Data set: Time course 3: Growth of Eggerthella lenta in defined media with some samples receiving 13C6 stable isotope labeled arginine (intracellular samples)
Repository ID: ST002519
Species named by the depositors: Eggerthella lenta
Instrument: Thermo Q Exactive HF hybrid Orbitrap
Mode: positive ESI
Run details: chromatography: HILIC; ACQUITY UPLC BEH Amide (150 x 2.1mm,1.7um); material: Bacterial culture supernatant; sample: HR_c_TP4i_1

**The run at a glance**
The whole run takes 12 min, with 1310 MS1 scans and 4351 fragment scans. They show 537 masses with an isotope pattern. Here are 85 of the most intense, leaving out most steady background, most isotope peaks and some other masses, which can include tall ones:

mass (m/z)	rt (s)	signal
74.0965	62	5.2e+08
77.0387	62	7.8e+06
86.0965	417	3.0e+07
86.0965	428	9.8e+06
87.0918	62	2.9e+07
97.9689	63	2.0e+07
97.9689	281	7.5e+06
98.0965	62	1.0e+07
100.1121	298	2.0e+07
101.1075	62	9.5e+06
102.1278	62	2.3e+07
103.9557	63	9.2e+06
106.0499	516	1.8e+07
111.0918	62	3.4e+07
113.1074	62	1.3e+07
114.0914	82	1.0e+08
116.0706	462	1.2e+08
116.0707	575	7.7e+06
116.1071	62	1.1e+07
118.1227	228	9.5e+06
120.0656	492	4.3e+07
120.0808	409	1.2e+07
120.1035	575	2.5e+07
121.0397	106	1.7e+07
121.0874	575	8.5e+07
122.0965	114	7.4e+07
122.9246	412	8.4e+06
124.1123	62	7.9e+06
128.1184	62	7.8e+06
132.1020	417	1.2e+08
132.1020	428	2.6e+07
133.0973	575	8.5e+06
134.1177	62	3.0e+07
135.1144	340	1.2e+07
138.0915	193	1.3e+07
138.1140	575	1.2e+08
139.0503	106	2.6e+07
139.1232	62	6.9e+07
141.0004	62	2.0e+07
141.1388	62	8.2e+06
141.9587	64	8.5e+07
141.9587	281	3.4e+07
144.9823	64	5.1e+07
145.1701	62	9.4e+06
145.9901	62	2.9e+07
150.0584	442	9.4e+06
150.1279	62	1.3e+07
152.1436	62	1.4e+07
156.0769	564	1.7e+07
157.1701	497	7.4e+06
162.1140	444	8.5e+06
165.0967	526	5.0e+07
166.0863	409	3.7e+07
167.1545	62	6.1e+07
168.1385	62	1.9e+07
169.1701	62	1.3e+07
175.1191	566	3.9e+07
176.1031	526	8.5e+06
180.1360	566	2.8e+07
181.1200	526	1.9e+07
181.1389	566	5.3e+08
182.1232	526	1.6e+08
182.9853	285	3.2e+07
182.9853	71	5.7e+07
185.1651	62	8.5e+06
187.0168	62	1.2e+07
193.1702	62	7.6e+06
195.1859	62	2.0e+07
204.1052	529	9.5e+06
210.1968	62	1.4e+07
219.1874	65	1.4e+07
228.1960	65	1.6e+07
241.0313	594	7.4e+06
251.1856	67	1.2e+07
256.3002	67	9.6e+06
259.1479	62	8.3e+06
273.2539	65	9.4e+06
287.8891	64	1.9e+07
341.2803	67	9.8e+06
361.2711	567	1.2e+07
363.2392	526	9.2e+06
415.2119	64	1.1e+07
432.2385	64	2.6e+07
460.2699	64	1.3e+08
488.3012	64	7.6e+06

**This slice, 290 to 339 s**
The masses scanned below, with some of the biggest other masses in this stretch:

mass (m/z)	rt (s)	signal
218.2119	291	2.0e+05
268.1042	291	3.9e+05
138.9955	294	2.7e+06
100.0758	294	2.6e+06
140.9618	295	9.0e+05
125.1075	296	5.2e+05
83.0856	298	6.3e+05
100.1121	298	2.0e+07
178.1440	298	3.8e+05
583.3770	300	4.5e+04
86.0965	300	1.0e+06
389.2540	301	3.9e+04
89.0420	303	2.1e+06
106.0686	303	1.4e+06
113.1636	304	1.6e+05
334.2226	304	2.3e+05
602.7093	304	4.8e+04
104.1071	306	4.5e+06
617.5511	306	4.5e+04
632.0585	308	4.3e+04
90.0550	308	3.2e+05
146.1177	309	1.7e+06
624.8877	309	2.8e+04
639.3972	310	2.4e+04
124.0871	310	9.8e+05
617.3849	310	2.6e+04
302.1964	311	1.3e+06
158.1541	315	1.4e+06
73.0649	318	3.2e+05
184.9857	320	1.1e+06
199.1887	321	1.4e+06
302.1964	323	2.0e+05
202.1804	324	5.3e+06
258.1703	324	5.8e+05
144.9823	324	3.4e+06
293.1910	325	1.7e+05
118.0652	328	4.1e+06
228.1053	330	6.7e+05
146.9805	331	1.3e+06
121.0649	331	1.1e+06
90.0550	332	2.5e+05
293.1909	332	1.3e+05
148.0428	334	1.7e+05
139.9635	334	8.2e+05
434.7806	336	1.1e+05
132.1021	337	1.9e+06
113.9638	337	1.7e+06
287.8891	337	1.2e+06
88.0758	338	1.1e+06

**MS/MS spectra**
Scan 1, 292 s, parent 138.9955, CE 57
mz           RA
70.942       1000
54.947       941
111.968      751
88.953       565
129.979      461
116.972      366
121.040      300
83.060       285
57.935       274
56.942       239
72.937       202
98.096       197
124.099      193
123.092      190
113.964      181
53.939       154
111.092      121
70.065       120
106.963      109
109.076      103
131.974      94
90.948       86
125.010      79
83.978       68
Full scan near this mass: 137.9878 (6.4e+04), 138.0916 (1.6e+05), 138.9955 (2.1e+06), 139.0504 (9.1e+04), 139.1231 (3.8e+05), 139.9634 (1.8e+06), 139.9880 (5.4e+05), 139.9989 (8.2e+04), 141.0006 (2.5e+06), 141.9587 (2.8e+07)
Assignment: Likely inorganic or metal-containing ion.

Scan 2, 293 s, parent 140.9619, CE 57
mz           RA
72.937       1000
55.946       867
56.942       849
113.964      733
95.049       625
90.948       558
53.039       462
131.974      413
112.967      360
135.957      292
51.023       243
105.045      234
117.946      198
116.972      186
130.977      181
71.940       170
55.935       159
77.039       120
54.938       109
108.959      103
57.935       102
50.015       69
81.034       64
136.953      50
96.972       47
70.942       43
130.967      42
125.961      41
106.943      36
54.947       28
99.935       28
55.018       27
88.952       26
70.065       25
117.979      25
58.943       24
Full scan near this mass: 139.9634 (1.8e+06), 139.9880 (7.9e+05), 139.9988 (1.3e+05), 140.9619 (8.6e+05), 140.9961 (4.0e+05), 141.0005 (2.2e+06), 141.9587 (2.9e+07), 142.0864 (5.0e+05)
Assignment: Likely inorganic or metal-containing ion. The spectrum may be mixed.

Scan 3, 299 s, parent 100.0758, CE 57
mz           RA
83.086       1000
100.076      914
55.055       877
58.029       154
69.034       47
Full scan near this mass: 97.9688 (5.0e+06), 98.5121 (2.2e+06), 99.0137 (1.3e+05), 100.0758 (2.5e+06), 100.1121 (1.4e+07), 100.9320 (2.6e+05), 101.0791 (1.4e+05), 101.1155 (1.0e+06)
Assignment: Likely formula C5H9NO ([M+H]+, ion C5H10NO+). The spectrum may be mixed.
Peak assignments:
- 55.055 = C4H7+ (CH3NO lost)
- 58.029 = C2H4NO+ (C3H6 lost)
- 69.034 = C4H5O+ (CH5N lost)
- 100.076 = precursor
Chance of each structure for C5H9NO [M+H]+:
- 1-Formylpyrrolidine, O=CN1CCCC1, p=31%
- not listed, p=69%

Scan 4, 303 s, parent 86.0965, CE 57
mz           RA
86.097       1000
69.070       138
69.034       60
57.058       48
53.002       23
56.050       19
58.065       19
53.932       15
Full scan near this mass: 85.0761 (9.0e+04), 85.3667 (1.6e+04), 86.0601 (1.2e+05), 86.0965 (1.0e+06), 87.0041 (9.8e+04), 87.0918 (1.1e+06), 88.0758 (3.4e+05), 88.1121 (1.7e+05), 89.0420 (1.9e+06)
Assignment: Likely formula C5H11N ([M+H]+, ion C5H12N+).
Peak assignments:
- 56.050 = C3H6N+ (C2H6 lost)
- 58.065 = C3H8N+ (C2H4 lost)
- 69.070 = C5H9+ (NH3 lost)
- 86.097 = precursor
Chance of each structure for C5H11N [M+H]+:
- pentan-2-imine, CCCC(C)=N, p=7%
- Piperidine, C1CCNCC1, p=7%
- not listed, p=86%

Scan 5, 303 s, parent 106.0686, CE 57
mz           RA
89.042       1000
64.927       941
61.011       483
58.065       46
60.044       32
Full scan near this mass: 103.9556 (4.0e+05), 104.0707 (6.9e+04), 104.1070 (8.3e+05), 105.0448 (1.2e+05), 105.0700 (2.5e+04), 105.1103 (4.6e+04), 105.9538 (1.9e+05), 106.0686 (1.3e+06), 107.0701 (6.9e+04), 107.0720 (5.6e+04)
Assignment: Best ion formula, uncertain: C4H12NS+.
Peak assignments:
- 58.065 = C3H8N+ (CH4S lost)
- 61.011 = C2H5S+ (C2H7N lost)
- 89.042 = C4H9S+ (NH3 lost)

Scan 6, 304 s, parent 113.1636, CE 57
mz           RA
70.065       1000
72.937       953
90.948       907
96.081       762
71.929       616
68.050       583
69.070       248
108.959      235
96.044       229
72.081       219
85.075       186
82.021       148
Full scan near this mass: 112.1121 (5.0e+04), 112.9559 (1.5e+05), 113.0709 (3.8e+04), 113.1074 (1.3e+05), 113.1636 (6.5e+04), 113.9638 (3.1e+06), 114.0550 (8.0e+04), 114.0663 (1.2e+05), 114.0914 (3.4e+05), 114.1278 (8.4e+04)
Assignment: Formula: undetermined. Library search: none. The spectrum may be mixed.

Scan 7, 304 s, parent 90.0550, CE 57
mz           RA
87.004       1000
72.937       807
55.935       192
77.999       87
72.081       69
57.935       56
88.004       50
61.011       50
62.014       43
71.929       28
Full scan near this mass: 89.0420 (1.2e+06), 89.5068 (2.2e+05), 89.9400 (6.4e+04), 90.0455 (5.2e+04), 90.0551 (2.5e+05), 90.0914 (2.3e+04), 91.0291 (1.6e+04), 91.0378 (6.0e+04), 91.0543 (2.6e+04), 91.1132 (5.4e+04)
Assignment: The ion is C3H8NO2+. Much of the strong signal is not assigned to this ion. The spectrum may be mixed.

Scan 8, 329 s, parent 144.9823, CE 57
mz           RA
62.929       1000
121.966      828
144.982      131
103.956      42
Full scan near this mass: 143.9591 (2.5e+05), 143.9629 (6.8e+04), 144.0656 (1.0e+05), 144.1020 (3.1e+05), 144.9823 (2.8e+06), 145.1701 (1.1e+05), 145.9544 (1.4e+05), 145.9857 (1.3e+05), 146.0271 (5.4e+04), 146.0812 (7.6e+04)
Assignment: Likely inorganic or metal-containing ion.

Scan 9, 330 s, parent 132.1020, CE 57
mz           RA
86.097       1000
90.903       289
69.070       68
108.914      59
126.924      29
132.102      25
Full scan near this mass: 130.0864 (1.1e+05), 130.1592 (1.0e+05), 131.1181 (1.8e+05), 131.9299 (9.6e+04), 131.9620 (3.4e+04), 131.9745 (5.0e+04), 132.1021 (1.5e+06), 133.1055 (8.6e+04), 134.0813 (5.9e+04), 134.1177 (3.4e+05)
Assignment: [M+H]+ of C6H13NO2; a weak lead is Leucine, CC(C)CC(N)C(=O)O or something close to it. Class: Carboxylic acids and derivatives.
Peak assignments:
- 69.070 = C5H9+ (CH5NO2 lost)
- 86.097 = C5H12N+ (CH2O2 lost)
- 132.102 = precursor

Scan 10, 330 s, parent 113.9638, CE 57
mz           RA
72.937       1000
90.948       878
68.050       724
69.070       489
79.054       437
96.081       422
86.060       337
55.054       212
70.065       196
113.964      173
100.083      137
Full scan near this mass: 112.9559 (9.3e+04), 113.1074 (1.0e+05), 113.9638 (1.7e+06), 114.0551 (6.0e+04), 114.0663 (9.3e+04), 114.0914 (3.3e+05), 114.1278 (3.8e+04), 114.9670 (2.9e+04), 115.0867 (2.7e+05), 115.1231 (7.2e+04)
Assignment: Reads as iron adduct ion (FeC2H4NO+).

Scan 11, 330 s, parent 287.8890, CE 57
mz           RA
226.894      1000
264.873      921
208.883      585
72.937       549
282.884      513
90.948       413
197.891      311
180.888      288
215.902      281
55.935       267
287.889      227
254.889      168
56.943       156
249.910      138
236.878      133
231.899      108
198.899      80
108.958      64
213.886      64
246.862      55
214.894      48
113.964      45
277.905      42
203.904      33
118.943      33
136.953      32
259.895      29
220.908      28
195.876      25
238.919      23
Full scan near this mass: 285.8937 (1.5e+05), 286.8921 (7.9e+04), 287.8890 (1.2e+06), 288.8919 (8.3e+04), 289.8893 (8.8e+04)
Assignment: Likely inorganic or metal-containing ion.

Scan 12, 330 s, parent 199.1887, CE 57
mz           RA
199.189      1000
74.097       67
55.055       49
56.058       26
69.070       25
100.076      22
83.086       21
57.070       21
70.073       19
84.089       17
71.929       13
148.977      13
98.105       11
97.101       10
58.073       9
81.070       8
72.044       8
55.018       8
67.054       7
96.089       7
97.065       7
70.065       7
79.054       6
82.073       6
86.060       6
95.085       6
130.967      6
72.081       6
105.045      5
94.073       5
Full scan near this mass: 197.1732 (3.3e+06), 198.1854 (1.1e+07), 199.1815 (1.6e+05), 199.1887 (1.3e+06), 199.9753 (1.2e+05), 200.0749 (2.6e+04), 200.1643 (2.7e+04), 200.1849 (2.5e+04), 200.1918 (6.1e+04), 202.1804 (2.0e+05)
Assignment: By mass alone: 74.097 C4H12N+. Formula: undetermined. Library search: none.

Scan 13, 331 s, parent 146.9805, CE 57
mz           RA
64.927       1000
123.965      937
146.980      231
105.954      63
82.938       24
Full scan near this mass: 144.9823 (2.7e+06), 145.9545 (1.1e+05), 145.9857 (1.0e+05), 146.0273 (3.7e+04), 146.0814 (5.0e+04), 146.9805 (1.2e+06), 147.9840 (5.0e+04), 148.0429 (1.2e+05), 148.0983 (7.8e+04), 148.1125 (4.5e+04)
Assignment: Likely inorganic or metal-containing ion.

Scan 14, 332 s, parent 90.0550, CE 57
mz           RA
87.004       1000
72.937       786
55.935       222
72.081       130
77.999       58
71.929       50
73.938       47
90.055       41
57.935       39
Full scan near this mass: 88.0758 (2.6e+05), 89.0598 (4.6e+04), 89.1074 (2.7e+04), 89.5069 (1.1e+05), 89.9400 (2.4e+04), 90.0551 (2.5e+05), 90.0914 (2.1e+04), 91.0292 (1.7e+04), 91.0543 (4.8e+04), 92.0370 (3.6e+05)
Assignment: The ion is C3H8NO2+. Much of the strong signal is not assigned to this ion.

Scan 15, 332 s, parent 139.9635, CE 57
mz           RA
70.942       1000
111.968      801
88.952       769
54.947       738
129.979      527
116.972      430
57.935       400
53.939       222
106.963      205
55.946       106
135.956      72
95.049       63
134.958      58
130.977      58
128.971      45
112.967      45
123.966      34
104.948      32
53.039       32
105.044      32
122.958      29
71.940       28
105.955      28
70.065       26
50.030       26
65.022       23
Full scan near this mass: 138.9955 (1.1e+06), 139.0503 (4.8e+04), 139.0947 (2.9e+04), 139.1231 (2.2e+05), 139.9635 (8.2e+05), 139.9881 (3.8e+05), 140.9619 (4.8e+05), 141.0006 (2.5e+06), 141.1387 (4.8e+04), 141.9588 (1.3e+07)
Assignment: Likely inorganic or metal-containing ion.

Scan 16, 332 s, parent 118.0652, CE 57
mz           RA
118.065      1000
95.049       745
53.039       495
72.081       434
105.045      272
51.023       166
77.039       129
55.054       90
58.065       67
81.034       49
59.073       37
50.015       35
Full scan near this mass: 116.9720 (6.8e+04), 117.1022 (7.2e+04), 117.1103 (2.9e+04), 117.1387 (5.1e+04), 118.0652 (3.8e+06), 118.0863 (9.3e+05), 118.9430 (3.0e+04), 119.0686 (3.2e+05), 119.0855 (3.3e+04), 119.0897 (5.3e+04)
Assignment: The ion is C8H8N+.

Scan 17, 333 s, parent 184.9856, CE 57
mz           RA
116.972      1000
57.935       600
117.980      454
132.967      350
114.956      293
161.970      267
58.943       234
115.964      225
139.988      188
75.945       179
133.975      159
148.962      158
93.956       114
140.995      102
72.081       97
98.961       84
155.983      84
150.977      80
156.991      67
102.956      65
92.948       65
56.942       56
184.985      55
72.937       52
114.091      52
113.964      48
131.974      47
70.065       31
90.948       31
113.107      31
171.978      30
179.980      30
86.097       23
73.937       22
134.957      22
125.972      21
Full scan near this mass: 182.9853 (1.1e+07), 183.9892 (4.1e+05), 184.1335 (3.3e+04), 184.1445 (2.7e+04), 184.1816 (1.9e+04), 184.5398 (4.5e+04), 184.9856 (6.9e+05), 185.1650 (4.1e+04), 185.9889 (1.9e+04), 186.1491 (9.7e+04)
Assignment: Likely inorganic or metal-containing ion.

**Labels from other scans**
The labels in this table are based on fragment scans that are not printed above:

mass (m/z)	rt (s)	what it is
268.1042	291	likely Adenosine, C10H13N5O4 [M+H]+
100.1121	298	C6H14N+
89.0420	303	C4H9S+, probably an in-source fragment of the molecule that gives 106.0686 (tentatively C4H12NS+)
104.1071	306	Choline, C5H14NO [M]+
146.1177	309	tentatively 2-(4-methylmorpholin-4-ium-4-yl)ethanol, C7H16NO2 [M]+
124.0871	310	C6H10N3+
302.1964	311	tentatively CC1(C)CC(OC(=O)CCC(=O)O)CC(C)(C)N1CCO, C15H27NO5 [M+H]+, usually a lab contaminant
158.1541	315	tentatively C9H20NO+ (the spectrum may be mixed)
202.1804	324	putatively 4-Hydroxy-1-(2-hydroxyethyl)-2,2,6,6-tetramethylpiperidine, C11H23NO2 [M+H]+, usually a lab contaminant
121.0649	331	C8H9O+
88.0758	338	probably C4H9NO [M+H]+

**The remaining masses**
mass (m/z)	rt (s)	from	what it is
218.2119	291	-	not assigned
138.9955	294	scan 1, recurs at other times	probably an inorganic or metal-containing ion (perhaps background, or a peak's tail)
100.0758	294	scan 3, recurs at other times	probably C5H9NO [M+H]+ (the spectrum may be mixed) (perhaps background, or a peak's tail)
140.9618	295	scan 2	probably an inorganic or metal-containing ion
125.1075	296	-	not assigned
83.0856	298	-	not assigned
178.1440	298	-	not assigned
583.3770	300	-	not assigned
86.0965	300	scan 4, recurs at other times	probably C5H11N [M+H]+ (perhaps background, or a peak's tail)
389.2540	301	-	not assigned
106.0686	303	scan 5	tentatively C4H12NS+
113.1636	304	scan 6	not assigned
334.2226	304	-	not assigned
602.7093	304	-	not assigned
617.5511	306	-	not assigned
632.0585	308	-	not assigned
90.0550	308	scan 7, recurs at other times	probably C3H8NO2+ (the spectrum may be mixed) (perhaps background, or a peak's tail)
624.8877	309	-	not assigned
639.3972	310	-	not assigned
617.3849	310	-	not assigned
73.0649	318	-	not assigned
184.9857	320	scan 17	probably an inorganic or metal-containing ion
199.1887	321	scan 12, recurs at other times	not assigned (perhaps background, or a peak's tail)
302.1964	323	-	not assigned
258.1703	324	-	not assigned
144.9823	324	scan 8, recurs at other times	probably an inorganic or metal-containing ion (perhaps background, or a peak's tail)
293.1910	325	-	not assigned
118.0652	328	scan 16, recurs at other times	probably C8H8N+ (perhaps background, or a peak's tail)
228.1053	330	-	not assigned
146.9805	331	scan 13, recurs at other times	probably an inorganic or metal-containing ion (perhaps background, or a peak's tail)
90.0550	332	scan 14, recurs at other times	probably C3H8NO2+ (the spectrum may be mixed) (perhaps background, or a peak's tail)
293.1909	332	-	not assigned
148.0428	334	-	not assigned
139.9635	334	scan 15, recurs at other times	probably an inorganic or metal-containing ion (perhaps background, or a peak's tail)
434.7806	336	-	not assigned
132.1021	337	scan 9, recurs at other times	tentatively Leucine or an isomer, C6H13NO2 [M+H]+ (perhaps background, or a peak's tail)
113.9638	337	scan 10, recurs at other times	probably an iron adduct ion (perhaps background, or a peak's tail)
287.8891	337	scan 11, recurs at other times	probably an inorganic or metal-containing ion (perhaps background, or a peak's tail)